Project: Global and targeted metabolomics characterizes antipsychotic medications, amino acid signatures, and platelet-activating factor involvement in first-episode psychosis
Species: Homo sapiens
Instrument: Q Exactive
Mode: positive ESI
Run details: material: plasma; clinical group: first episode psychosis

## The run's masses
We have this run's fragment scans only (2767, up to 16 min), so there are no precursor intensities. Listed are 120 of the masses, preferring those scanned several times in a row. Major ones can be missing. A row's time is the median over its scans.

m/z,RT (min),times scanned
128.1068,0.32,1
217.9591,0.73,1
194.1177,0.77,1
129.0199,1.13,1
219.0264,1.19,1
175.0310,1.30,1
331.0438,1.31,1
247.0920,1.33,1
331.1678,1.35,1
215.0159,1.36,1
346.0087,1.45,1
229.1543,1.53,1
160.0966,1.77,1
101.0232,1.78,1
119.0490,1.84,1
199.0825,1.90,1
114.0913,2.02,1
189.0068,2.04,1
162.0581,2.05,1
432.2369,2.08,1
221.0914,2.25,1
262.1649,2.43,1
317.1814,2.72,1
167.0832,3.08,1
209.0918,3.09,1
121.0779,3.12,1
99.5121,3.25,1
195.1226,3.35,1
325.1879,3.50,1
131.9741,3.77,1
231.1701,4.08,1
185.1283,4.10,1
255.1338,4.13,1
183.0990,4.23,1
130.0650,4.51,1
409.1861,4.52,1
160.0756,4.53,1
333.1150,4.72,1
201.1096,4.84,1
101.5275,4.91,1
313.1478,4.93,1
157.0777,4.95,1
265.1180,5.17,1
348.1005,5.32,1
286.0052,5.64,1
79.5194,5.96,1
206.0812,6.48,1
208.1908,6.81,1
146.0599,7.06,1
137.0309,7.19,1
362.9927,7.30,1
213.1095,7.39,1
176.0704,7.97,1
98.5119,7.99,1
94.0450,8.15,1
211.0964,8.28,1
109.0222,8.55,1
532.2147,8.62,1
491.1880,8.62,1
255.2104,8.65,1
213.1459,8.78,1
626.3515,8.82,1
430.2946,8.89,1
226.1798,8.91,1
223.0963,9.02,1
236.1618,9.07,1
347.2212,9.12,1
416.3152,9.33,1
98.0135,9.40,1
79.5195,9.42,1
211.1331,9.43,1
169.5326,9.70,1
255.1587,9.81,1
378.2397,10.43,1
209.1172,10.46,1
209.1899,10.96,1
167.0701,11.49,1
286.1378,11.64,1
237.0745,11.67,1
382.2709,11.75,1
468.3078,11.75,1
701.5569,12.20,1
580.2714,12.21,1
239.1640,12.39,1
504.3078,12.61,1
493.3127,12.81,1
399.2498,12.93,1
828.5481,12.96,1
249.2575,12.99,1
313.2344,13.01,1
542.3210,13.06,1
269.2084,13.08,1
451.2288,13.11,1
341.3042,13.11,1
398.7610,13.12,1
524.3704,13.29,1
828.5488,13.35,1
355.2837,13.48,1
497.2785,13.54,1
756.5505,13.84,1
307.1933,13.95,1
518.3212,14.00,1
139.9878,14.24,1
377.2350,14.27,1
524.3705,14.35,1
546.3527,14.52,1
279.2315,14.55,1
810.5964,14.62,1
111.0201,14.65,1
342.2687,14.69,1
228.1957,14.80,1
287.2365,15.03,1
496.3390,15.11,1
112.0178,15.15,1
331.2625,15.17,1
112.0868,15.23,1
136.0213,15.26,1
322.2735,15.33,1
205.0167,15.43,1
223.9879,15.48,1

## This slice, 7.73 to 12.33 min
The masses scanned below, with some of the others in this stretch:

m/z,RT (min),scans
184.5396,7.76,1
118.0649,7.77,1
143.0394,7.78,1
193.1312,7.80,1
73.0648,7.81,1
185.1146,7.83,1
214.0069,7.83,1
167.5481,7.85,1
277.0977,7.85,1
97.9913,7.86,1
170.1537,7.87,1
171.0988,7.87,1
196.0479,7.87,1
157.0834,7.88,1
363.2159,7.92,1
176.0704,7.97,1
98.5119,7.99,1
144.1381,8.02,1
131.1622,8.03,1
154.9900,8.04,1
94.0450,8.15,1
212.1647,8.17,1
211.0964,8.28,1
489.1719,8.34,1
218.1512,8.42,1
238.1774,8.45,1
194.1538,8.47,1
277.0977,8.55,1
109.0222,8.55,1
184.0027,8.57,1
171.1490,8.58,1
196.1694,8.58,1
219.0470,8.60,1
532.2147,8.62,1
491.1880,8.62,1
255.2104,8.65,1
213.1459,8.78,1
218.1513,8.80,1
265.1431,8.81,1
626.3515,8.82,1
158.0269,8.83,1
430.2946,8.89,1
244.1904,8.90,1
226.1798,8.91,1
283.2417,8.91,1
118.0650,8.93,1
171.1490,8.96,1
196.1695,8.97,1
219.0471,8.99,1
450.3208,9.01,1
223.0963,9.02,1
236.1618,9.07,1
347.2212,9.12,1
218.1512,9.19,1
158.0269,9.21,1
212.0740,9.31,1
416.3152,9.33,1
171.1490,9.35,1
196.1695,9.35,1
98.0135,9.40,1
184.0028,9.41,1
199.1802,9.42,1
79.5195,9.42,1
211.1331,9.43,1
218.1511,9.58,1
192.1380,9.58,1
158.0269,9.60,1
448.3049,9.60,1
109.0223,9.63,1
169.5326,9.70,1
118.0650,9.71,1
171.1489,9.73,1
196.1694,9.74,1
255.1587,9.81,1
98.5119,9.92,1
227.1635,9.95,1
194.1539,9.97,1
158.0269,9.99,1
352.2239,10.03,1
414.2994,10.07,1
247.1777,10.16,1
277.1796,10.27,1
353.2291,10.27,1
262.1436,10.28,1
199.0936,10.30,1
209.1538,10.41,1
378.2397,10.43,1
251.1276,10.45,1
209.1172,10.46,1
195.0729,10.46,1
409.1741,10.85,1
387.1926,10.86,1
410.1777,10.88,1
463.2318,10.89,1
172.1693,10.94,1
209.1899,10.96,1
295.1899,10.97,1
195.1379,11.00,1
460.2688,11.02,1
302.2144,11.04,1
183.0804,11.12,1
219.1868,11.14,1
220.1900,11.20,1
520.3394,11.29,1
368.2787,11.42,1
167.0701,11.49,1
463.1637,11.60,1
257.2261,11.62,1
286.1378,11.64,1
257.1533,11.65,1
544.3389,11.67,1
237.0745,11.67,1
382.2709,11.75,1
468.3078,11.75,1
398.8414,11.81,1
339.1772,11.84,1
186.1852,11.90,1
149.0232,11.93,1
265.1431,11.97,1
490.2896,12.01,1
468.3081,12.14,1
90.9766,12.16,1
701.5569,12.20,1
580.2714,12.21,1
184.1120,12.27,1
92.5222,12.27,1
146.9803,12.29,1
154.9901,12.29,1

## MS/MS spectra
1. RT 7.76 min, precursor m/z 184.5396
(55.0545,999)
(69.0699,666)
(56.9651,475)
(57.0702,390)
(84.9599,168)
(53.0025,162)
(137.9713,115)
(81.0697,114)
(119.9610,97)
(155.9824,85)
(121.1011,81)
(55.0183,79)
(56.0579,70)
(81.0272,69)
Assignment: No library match. Formula: undetermined.

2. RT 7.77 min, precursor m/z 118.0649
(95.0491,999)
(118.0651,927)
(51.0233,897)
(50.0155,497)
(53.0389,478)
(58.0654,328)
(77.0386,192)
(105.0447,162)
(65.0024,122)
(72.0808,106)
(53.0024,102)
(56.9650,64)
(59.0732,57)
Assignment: The ion is C8H8N+.
Peak assignments: 118.0651: C8H8N+ (precursor) | 77.0386: C6H5+ | 53.0389: C4H5+ | 51.0233: C4H3+ | 50.0155: C4H2+•

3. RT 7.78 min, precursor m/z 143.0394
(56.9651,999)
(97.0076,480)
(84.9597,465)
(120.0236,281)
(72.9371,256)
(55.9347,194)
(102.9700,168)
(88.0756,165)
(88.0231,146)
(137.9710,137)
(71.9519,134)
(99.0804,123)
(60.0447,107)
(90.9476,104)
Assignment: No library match. Formula: undetermined.

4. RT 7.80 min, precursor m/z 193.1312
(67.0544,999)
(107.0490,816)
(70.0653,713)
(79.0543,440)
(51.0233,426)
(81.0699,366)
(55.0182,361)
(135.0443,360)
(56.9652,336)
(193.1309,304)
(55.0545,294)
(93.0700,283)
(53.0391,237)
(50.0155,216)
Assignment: Likely formula C9H18N2O ([M+Na]+, ion C9H18N2NaO+). This ion alone may not settle the call.
Peak assignments: 193.1309: C9H18N2NaO+ (precursor) | 93.0700: C7H9+ | 81.0699: C6H9+ | 79.0543: C6H7+ | 70.0653: C4H8N+ | 67.0544: C5H7+ | 55.0545: C4H7+ | 55.0182: C3H3O+ | 53.0391: C4H5+ | 51.0233: C4H3+ | 50.0155: C4H2+•

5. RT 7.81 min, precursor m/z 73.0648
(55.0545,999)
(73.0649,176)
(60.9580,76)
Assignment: Likely formula C4H8O ([M+H]+, ion C4H9O+).
Candidates for C4H8O [M+H]+, with the chance of each: Tetrahydrofuran, C1CCOC1 (34%) | Butanone, CCC(C)=O (8%) | 2-methylpropanal, CC(C)C=O (6%) | Cyclobutanol, OC1CCC1 (3%) | other (49%)
Peak assignments: 73.0649: C4H9O+ (precursor) | 55.0545: C4H7+

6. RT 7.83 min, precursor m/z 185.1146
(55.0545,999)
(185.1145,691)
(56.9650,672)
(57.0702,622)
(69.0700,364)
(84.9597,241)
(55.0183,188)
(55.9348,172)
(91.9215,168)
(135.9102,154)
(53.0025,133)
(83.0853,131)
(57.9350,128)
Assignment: Ion formula probably C8H18NaO3+. This scan alone may not settle the call.
Peak assignments: 185.1145: C8H18NaO3+ (precursor) | 83.0853: C6H11+ | 69.0700: C5H9+ | 57.0702: C4H9+ | 55.0545: C4H7+ | 55.0183: C3H3O+

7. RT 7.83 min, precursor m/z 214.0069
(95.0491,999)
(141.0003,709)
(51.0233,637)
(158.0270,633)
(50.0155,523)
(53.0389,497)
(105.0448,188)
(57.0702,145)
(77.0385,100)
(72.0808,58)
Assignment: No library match. Formula: undetermined.

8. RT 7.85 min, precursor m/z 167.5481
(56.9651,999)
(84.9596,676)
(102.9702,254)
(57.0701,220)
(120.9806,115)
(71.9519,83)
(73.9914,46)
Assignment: Reads as inorganic or metal-containing ion.

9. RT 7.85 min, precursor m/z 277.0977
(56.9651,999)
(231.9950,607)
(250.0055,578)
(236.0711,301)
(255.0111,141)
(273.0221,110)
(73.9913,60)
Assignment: Probably not a sample metabolite as such: calcium adduct ion, CaC14H18N2Na+.

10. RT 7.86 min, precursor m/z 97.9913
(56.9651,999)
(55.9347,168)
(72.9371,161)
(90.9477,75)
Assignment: Reads as inorganic or metal-containing ion.

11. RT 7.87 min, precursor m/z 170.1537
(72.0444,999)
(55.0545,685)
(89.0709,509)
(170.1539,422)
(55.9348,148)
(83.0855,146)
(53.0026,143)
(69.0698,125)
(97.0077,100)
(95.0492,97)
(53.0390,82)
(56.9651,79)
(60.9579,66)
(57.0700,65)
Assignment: Likely formula C10H19NO ([M+H]+, ion C10H20NO+).
Peak assignments: 170.1539: C10H20NO+ (precursor) | 83.0855: C6H11+ | 72.0444: C3H6NO+ | 69.0698: C5H9+ | 57.0700: C4H9+ | 55.0545: C4H7+ | 53.0390: C4H5+ | 53.0026: C3HO+

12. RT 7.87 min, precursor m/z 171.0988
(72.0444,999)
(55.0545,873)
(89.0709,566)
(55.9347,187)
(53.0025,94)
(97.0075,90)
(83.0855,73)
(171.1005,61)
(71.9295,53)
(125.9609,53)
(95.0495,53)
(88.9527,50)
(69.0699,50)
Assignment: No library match. Formula: undetermined. Fragments with one fitting formula: 95.0495 C6H7O+.

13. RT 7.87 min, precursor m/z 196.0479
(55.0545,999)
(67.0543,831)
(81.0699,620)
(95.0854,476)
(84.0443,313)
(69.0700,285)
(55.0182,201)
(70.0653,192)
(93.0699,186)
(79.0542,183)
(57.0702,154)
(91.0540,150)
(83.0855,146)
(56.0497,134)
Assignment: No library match. Formula: undetermined. Fragments with one fitting formula: 91.0540 C7H7+, 84.0443 C4H6NO+, 56.0497 C3H6N+, 55.0182 C3H3O+.

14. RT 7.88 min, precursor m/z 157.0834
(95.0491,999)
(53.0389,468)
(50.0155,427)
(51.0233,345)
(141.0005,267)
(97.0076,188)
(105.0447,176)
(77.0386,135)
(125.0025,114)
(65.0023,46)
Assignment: Ion formula probably C6H14NaO3+. The call may need more than this one scan.

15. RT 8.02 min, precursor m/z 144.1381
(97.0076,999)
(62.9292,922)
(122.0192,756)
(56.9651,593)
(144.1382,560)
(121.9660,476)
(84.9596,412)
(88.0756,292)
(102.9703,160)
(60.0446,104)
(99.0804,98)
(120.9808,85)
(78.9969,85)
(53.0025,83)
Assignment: Likely formula C8H17NO ([M+H]+, ion C8H18NO+). Some main peaks are unassigned, so the spectrum may be mixed.

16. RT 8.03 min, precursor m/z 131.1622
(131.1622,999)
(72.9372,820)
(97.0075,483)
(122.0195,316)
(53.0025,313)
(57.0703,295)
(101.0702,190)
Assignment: Ion formula probably C8H20N+. What was isolated is the M+1 isotope of that ion.

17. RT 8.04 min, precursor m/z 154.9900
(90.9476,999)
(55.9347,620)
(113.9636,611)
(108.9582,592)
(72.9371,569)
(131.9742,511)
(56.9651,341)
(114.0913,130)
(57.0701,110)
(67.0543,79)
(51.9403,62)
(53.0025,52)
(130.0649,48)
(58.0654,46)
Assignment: Reads as inorganic or metal-containing ion.

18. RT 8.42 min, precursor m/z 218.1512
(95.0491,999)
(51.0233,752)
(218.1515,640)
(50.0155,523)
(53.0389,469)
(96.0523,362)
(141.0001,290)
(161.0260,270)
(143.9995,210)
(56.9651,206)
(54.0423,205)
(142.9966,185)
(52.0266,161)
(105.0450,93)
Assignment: The ion is C12H21NNaO+. This ion alone may not settle the call.
Peak assignments: 218.1515: C12H21NNaO+ (precursor) | 95.0491: C6H7O+ | 53.0389: C4H5+ | 51.0233: C4H3+ | 50.0155: C4H2+•

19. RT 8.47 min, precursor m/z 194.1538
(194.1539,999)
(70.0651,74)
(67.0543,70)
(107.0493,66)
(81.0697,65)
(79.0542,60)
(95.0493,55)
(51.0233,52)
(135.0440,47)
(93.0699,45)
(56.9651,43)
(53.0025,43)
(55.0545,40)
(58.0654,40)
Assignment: Ion formula probably C12H20NO+.
Peak assignments: 194.1539: C12H20NO+ (precursor) | 107.0493: C7H7O+ | 95.0493: C6H7O+ | 93.0699: C7H9+ | 81.0697: C6H9+ | 79.0542: C6H7+ | 70.0651: C4H8N+ | 67.0543: C5H7+ | 58.0654: C3H8N+ | 55.0545: C4H7+ | 53.0025: C3HO+ | 51.0233: C4H3+

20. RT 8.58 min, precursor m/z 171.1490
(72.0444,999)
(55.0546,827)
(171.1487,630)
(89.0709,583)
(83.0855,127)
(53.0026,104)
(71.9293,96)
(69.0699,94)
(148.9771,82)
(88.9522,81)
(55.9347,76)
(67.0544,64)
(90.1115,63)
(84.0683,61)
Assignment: Likely formula C9H18N2O ([M+H]+, ion C9H19N2O+).
Candidates for C9H18N2O [M+H]+, with the chance of each: 3-Cyclohexyl-1,1-dimethylurea, CN(C)C(=O)NC1CCCCC1 (39%) | other (61%)
Peak assignments: 171.1487: C9H19N2O+ (precursor) | 89.0709: C3H9N2O+ | 83.0855: C6H11+ | 72.0444: C3H6NO+ | 69.0699: C5H9+ | 67.0544: C5H7+ | 55.0546: C4H7+ | 53.0026: C3HO+

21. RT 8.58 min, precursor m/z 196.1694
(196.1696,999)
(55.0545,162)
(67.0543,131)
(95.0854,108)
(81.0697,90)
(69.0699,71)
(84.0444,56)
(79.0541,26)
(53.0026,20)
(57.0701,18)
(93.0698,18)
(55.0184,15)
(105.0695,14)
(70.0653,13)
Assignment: Likely formula C12H21NO ([M+H]+, ion C12H22NO+).
Candidates for C12H21NO [M+H]+, with the chance of each: 5-[(E)-oct-1-enyl]pyrrolidin-2-one, CCCCCCC=CC1CCC(=O)N1 (16%) | other (84%)
Peak assignments: 196.1696: C12H22NO+ (precursor) | 105.0695: C8H9+ | 95.0854: C7H11+ | 93.0698: C7H9+ | 84.0444: C4H6NO+ | 81.0697: C6H9+ | 79.0541: C6H7+ | 70.0653: C4H8N+ | 69.0699: C5H9+ | 67.0543: C5H7+ | 57.0701: C4H9+ | 55.0545: C4H7+ | 55.0184: C3H3O+ | 53.0026: C3HO+

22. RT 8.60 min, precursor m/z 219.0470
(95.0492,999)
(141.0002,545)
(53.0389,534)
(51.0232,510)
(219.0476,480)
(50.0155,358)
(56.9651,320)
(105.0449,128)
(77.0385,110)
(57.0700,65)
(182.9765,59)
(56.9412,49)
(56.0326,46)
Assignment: Diphenylsulfone, O=S(=O)(c1ccccc1)c1ccccc1; C12H10O2S, [M+H]+. No standard was run. Class: Benzene and substituted derivatives.
Candidates for C12H10O2S [M+H]+, with the chance of each: Diphenylsulfone, O=S(=O)(c1ccccc1)c1ccccc1 (93%) | other (7%)
Peak assignments: 219.0476: C12H11O2S+ (precursor) | 141.0002: C6H5O2S+ from *S(=O)(=O)c1ccccc1 | 95.0492: C6H7O+ | 77.0385: C6H5+ phenyl | 53.0389: C4H5+ | 51.0232: C4H3+ | 50.0155: C4H2+•

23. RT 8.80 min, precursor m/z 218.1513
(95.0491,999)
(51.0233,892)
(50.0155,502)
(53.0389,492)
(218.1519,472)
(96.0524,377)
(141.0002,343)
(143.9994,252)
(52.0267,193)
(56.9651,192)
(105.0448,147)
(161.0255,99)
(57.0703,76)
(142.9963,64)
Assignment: The ion is C12H21NNaO+. This ion alone may not settle the call.
Peak assignments: 218.1519: C12H21NNaO+ (precursor) | 95.0491: C6H7O+ | 57.0703: C4H9+ | 53.0389: C4H5+ | 51.0233: C4H3+ | 50.0155: C4H2+•

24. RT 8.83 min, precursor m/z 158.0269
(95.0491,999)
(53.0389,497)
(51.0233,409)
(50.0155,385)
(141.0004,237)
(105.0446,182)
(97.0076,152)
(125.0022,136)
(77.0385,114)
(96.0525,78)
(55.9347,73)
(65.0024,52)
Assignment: [M+H]+ of C6H7NO2S. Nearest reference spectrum Benzenesulfonamide, c1cccc(S(N)(=O)=O)c1; the fit is partial, so an isomer is as likely.
Peak assignments: 95.0491: C6H7O+ | 77.0385: C6H5+ | 65.0024: C4HO+ | 53.0389: C4H5+ | 51.0233: C4H3+ | 50.0155: C4H2+•

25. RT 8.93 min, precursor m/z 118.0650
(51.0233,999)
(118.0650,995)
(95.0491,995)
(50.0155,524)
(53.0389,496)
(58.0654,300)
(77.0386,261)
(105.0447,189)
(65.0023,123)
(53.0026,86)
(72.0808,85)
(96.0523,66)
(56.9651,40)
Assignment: The ion is C8H8N+.
Peak assignments: 118.0650: C8H8N+ (precursor) | 77.0386: C6H5+ | 53.0389: C4H5+ | 51.0233: C4H3+ | 50.0155: C4H2+•

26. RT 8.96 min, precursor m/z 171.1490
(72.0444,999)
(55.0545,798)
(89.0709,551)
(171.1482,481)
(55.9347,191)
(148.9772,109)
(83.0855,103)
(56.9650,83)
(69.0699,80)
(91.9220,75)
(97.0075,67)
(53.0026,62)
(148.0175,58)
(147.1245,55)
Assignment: Likely formula C9H18N2O ([M+H]+, ion C9H19N2O+).
Candidates for C9H18N2O [M+H]+, with the chance of each: 3-Cyclohexyl-1,1-dimethylurea, CN(C)C(=O)NC1CCCCC1 (30%) | N,N,4,4,6-pentamethyl-5,6-dihydro-1,3-oxazin-2-amine, CC1CC(C)(C)N=C(N(C)C)O1 (3%) | other (67%)
Peak assignments: 171.1482: C9H19N2O+ (precursor) | 89.0709: C3H9N2O+ | 83.0855: C6H11+ | 72.0444: C3H6NO+ | 69.0699: C5H9+ | 55.0545: C4H7+ | 53.0026: C3HO+

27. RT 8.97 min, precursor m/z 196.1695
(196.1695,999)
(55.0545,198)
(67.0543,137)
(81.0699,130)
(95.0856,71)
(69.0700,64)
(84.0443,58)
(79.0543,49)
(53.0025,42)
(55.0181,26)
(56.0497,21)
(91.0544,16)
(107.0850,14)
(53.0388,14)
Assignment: Likely formula C12H21NO ([M+H]+, ion C12H22NO+).
Candidates for C12H21NO [M+H]+, with the chance of each: 5-[(E)-oct-1-enyl]pyrrolidin-2-one, CCCCCCC=CC1CCC(=O)N1 (16%) | other (84%)
Peak assignments: 196.1695: C12H22NO+ (precursor) | 107.0850: C8H11+ | 95.0856: C7H11+ | 91.0544: C7H7+ | 84.0443: C4H6NO+ | 81.0699: C6H9+ | 79.0543: C6H7+ | 69.0700: C5H9+ | 67.0543: C5H7+ | 56.0497: C3H6N+ | 55.0545: C4H7+ | 55.0181: C3H3O+ | 53.0388: C4H5+ | 53.0025: C3HO+

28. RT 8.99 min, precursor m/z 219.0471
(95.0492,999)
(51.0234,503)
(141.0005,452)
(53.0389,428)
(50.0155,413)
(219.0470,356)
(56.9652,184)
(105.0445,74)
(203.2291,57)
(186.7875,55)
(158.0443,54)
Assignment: Diphenylsulfone, O=S(=O)(c1ccccc1)c1ccccc1; C12H10O2S, [M+H]+. No standard was run. Class: Benzene and substituted derivatives.
Candidates for C12H10O2S [M+H]+, with the chance of each: Diphenylsulfone, O=S(=O)(c1ccccc1)c1ccccc1 (92%) | other (8%)
Peak assignments: 219.0470: C12H11O2S+ (precursor) | 141.0005: C6H5O2S+ from *S(=O)(=O)c1ccccc1 | 95.0492: C6H7O+ | 53.0389: C4H5+ | 51.0234: C4H3+ | 50.0155: C4H2+•

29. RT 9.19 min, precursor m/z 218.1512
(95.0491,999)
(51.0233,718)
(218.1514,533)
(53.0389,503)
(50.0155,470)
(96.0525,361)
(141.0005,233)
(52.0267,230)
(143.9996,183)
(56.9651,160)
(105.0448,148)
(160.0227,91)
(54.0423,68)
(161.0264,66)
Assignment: The ion is C12H21NNaO+. This ion alone may not settle the call.
Peak assignments: 218.1514: C12H21NNaO+ (precursor) | 95.0491: C6H7O+ | 53.0389: C4H5+ | 51.0233: C4H3+ | 50.0155: C4H2+•

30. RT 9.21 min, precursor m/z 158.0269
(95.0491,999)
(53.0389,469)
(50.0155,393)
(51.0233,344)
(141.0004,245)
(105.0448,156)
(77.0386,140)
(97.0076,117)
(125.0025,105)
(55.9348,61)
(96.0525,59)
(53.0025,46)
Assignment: [M+H]+ of C6H7NO2S. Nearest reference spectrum Benzenesulfonamide, c1cccc(S(N)(=O)=O)c1; the fit is partial, so an isomer is as likely.
Peak assignments: 95.0491: C6H7O+ | 77.0386: C6H5+ | 53.0389: C4H5+ | 51.0233: C4H3+ | 50.0155: C4H2+•

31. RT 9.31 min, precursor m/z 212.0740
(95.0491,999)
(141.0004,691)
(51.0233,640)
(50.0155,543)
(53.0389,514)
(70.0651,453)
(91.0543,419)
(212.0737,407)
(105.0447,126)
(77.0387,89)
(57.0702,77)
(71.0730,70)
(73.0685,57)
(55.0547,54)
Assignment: Ion formula probably C10H14NO2S+.
Candidates for C10H13NO2S [M+H]+, with the chance of each: 1-(benzenesulfonyl)pyrrolidine, O=S(=O)(c1ccccc1)N1CCCC1 (44%) | other (56%)
Peak assignments: 212.0737: C10H14NO2S+ (precursor) | 141.0004: C6H5O2S+ | 95.0491: C6H7O+ | 91.0543: C7H7+ | 77.0387: C6H5+ | 70.0651: C4H8N+ | 57.0702: C4H9+ | 55.0547: C4H7+ | 53.0389: C4H5+ | 51.0233: C4H3+ | 50.0155: C4H2+•

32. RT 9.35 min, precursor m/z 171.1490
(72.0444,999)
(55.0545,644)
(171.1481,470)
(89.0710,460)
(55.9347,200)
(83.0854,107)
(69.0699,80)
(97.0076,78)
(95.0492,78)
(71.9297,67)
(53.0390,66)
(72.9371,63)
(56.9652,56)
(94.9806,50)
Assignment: Likely formula C9H18N2O ([M+H]+, ion C9H19N2O+).
Candidates for C9H18N2O [M+H]+, with the chance of each: 3-Cyclohexyl-1,1-dimethylurea, CN(C)C(=O)NC1CCCCC1 (30%) | N,N,4,4,6-pentamethyl-5,6-dihydro-1,3-oxazin-2-amine, CC1CC(C)(C)N=C(N(C)C)O1 (3%) | other (67%)
Peak assignments: 171.1481: C9H19N2O+ (precursor) | 89.0710: C3H9N2O+ | 83.0854: C6H11+ | 72.0444: C3H6NO+ | 69.0699: C5H9+ | 55.0545: C4H7+ | 53.0390: C4H5+

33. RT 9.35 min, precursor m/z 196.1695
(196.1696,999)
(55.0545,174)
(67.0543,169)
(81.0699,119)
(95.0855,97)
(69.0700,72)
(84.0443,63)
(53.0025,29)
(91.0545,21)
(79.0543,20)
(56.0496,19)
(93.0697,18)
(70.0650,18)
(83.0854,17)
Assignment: Likely formula C12H21NO ([M+H]+, ion C12H22NO+).
Candidates for C12H21NO [M+H]+, with the chance of each: 5-[(E)-oct-1-enyl]pyrrolidin-2-one, CCCCCCC=CC1CCC(=O)N1 (16%) | other (84%)
Peak assignments: 196.1696: C12H22NO+ (precursor) | 95.0855: C7H11+ | 93.0697: C7H9+ | 91.0545: C7H7+ | 84.0443: C4H6NO+ | 83.0854: C6H11+ | 81.0699: C6H9+ | 79.0543: C6H7+ | 70.0650: C4H8N+ | 69.0700: C5H9+ | 67.0543: C5H7+ | 56.0496: C3H6N+ | 55.0545: C4H7+ | 53.0025: C3HO+

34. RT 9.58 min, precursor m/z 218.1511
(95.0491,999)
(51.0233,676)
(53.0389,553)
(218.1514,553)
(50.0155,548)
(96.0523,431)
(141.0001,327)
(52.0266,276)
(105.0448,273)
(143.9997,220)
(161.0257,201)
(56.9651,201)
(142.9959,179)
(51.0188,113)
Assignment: The ion is C12H21NNaO+. This ion alone may not settle the call.
Peak assignments: 218.1514: C12H21NNaO+ (precursor) | 95.0491: C6H7O+ | 53.0389: C4H5+ | 51.0233: C4H3+ | 50.0155: C4H2+•

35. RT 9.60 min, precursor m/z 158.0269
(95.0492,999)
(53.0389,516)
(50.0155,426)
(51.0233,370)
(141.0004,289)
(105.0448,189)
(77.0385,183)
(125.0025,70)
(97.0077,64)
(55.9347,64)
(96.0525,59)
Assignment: [M+H]+ of C6H7NO2S. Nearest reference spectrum Benzenesulfonamide, NS(=O)(=O)c1ccccc1; the fit is partial, so an isomer is as likely.
Peak assignments: 95.0492: C6H7O+ | 77.0385: C6H5+ | 53.0389: C4H5+ | 51.0233: C4H3+ | 50.0155: C4H2+•

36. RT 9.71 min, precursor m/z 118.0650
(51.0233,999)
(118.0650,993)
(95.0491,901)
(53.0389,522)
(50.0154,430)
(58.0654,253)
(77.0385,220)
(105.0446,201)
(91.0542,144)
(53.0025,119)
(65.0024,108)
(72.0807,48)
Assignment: The ion is C8H8N+.
Peak assignments: 118.0650: C8H8N+ (precursor) | 91.0542: C7H7+ | 77.0385: C6H5+ | 53.0389: C4H5+ | 51.0233: C4H3+ | 50.0154: C4H2+•

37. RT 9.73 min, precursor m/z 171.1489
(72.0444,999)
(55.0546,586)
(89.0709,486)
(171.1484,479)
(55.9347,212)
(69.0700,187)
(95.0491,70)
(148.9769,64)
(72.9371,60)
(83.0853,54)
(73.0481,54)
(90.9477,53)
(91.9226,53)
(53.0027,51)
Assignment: Likely formula C9H18N2O ([M+H]+, ion C9H19N2O+).
Candidates for C9H18N2O [M+H]+, with the chance of each: 3-Cyclohexyl-1,1-dimethylurea, CN(C)C(=O)NC1CCCCC1 (30%) | N,N,4,4,6-pentamethyl-5,6-dihydro-1,3-oxazin-2-amine, CC1CC(C)(C)N=C(N(C)C)O1 (3%) | other (67%)
Peak assignments: 171.1484: C9H19N2O+ (precursor) | 89.0709: C3H9N2O+ | 83.0853: C6H11+ | 72.0444: C3H6NO+ | 69.0700: C5H9+ | 55.0546: C4H7+ | 53.0027: C3HO+

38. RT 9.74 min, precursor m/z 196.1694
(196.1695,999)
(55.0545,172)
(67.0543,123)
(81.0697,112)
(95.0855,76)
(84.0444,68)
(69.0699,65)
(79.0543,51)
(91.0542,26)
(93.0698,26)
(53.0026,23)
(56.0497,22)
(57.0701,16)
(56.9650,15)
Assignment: Likely formula C12H21NO ([M+H]+, ion C12H22NO+).
Candidates for C12H21NO [M+H]+, with the chance of each: 5-[(E)-oct-1-enyl]pyrrolidin-2-one, CCCCCCC=CC1CCC(=O)N1 (16%) | other (84%)
Peak assignments: 196.1695: C12H22NO+ (precursor) | 95.0855: C7H11+ | 93.0698: C7H9+ | 91.0542: C7H7+ | 84.0444: C4H6NO+ | 81.0697: C6H9+ | 79.0543: C6H7+ | 69.0699: C5H9+ | 67.0543: C5H7+ | 57.0701: C4H9+ | 56.0497: C3H6N+ | 55.0545: C4H7+ | 53.0026: C3HO+

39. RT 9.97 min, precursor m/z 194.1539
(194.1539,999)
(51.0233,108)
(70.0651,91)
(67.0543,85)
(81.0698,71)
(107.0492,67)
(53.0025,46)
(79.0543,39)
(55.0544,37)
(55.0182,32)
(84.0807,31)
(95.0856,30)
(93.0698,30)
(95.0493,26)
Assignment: Ion formula probably C12H20NO+.
Peak assignments: 194.1539: C12H20NO+ (precursor) | 107.0492: C7H7O+ | 95.0856: C7H11+ | 95.0493: C6H7O+ | 93.0698: C7H9+ | 84.0807: C5H10N+ | 81.0698: C6H9+ | 79.0543: C6H7+ | 70.0651: C4H8N+ | 67.0543: C5H7+ | 55.0544: C4H7+ | 55.0182: C3H3O+ | 53.0025: C3HO+ | 51.0233: C4H3+

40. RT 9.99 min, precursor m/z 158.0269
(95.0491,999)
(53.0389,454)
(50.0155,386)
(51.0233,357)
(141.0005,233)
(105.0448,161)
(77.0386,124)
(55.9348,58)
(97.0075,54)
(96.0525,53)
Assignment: Putatively Benzenesulfonamide (C6H7NO2S, [M+H]+): NS(=O)(=O)c1ccccc1.
Peak assignments: 95.0491: C6H7O+ | 77.0386: C6H5+ phenyl | 53.0389: C4H5+ | 51.0233: C4H3+ | 50.0155: C4H2+•

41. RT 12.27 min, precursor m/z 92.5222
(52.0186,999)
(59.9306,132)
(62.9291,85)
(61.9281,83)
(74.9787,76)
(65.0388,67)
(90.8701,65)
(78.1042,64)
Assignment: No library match. Formula: undetermined.

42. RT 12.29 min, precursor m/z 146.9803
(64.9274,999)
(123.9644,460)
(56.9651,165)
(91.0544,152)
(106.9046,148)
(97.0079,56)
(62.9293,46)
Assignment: Reads as inorganic or metal-containing ion.

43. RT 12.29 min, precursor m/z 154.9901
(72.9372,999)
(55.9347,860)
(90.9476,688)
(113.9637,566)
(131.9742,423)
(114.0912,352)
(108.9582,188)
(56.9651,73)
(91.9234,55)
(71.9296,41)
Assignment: Reads as inorganic or metal-containing ion.

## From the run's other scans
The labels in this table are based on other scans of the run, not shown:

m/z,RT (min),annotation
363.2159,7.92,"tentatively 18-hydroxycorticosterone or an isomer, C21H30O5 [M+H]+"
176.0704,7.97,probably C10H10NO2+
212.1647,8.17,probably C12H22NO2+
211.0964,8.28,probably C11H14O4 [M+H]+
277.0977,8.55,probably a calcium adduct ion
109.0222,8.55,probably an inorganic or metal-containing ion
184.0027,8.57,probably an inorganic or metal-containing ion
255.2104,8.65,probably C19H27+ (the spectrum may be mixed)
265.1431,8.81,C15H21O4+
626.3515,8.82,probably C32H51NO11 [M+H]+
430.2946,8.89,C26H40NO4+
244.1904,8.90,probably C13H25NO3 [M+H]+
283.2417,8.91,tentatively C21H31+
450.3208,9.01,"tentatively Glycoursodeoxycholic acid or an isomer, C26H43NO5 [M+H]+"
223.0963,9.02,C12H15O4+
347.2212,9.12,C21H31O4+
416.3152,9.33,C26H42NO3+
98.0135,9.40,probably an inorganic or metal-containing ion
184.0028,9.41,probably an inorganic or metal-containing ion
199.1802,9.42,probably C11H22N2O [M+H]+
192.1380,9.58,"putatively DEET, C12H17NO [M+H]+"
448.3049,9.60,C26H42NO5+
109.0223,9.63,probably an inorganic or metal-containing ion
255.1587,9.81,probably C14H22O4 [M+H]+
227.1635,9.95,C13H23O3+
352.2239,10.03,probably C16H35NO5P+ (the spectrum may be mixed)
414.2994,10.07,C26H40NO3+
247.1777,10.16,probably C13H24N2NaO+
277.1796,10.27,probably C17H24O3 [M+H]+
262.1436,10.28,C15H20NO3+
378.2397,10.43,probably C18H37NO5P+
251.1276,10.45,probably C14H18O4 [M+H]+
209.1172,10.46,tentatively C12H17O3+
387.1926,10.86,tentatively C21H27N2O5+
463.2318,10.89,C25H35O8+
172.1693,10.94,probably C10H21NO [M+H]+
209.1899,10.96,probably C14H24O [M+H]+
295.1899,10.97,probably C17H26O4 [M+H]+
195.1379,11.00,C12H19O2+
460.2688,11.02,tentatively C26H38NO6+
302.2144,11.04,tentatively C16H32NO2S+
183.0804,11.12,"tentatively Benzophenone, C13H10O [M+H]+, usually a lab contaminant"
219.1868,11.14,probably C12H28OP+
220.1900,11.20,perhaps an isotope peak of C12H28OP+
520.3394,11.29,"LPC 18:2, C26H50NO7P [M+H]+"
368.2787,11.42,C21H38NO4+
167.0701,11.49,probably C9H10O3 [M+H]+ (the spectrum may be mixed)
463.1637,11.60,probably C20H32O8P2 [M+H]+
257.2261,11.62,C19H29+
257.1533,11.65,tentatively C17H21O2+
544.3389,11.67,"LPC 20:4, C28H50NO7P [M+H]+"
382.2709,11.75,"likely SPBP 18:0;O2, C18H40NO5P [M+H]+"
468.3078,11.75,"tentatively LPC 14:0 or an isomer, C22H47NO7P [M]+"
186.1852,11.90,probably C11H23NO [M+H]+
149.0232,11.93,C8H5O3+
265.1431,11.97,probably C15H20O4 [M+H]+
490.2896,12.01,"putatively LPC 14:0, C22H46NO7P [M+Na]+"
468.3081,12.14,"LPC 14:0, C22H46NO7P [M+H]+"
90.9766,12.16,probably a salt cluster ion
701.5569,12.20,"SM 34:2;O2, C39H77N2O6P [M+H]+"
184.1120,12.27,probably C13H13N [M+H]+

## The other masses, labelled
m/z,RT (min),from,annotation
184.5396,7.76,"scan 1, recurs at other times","unlabelled (perhaps background, or a peak's tail)"
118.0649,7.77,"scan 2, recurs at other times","C8H8N+ (perhaps background, or a peak's tail)"
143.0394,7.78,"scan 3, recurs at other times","unlabelled (perhaps background, or a peak's tail)"
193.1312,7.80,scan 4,probably C9H18N2O [M+Na]+
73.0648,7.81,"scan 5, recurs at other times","probably C4H8O [M+H]+ (perhaps background, or a peak's tail)"
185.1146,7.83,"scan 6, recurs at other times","tentatively C8H18NaO3+ (perhaps background, or a peak's tail)"
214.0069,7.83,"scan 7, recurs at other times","unlabelled (perhaps background, or a peak's tail)"
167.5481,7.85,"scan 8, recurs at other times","probably an inorganic or metal-containing ion (perhaps background, or a peak's tail)"
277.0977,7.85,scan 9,probably a calcium adduct ion
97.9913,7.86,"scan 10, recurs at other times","probably an inorganic or metal-containing ion (perhaps background, or a peak's tail)"
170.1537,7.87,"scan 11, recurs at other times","probably C10H19NO [M+H]+ (perhaps background, or a peak's tail)"
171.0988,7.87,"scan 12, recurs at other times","unlabelled (perhaps background, or a peak's tail)"
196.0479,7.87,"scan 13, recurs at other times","unlabelled (perhaps background, or a peak's tail)"
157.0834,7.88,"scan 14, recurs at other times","tentatively C6H14NaO3+ (perhaps background, or a peak's tail)"
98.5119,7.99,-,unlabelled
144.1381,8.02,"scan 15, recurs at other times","probably C8H17NO [M+H]+ (the spectrum may be mixed) (perhaps background, or a peak's tail)"
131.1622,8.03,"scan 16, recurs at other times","perhaps an isotope peak of C8H20N+ (perhaps background, or a peak's tail)"
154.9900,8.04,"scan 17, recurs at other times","probably an inorganic or metal-containing ion (perhaps background, or a peak's tail)"
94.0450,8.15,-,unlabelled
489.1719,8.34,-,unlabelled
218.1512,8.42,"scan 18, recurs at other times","probably C12H21NNaO+ (perhaps background, or a peak's tail)"
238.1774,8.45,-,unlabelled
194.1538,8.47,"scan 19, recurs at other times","tentatively C12H20NO+ (perhaps background, or a peak's tail)"
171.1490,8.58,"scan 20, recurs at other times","probably C9H18N2O [M+H]+ (perhaps background, or a peak's tail)"
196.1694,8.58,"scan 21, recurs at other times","probably C12H21NO [M+H]+ (perhaps background, or a peak's tail)"
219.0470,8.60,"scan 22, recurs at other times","Diphenylsulfone, C12H10O2S [M+H]+, usually a lab contaminant (perhaps background, or a peak's tail)"
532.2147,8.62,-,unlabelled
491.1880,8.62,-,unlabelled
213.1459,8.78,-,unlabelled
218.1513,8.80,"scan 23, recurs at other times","probably C12H21NNaO+ (perhaps background, or a peak's tail)"
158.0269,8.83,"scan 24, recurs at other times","tentatively Benzenesulfonamide or an isomer, C6H7NO2S [M+H]+ (perhaps background, or a peak's tail)"
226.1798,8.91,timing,probably [M+H-H2O]+ of the molecule that gives 244.1904 (C13H25NO3)
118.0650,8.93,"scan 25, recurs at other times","C8H8N+ (perhaps background, or a peak's tail)"
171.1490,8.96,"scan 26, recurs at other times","probably C9H18N2O [M+H]+ (perhaps background, or a peak's tail)"
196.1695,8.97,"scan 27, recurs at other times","probably C12H21NO [M+H]+ (perhaps background, or a peak's tail)"
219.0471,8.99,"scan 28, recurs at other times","Diphenylsulfone, C12H10O2S [M+H]+, usually a lab contaminant (perhaps background, or a peak's tail)"
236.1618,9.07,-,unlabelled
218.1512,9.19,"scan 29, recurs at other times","probably C12H21NNaO+ (perhaps background, or a peak's tail)"
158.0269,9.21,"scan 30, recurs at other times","tentatively Benzenesulfonamide or an isomer, C6H7NO2S [M+H]+ (perhaps background, or a peak's tail)"
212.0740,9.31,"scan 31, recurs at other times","tentatively C10H14NO2S+ (perhaps background, or a peak's tail)"
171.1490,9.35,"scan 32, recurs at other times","probably C9H18N2O [M+H]+ (perhaps background, or a peak's tail)"
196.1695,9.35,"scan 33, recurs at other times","probably C12H21NO [M+H]+ (perhaps background, or a peak's tail)"
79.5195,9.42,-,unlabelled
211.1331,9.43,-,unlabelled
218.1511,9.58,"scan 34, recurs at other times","probably C12H21NNaO+ (perhaps background, or a peak's tail)"
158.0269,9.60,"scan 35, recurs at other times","tentatively Benzenesulfonamide or an isomer, C6H7NO2S [M+H]+ (perhaps background, or a peak's tail)"
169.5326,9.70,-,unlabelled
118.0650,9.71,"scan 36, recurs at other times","C8H8N+ (perhaps background, or a peak's tail)"
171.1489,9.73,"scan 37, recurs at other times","probably C9H18N2O [M+H]+ (perhaps background, or a peak's tail)"
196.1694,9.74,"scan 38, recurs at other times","probably C12H21NO [M+H]+ (perhaps background, or a peak's tail)"
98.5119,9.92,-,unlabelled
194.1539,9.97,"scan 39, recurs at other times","tentatively C12H20NO+ (perhaps background, or a peak's tail)"
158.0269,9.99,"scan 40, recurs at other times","putatively Benzenesulfonamide, C6H7NO2S [M+H]+ (perhaps background, or a peak's tail)"
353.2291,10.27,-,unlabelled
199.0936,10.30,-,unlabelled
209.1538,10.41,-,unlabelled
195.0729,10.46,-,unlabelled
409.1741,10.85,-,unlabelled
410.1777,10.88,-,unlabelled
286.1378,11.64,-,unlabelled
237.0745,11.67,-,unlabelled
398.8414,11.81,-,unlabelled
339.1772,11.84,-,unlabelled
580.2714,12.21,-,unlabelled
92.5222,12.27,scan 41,unlabelled
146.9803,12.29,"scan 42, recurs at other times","probably an inorganic or metal-containing ion (perhaps background, or a peak's tail)"
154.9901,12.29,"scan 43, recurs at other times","probably an inorganic or metal-containing ion (perhaps background, or a peak's tail)"

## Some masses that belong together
- At 8.90 min, 2 masses probably come from one molecule, C13H25NO3: 244.1904 [M+H]+ and 226.1798 [M+H-H2O]+.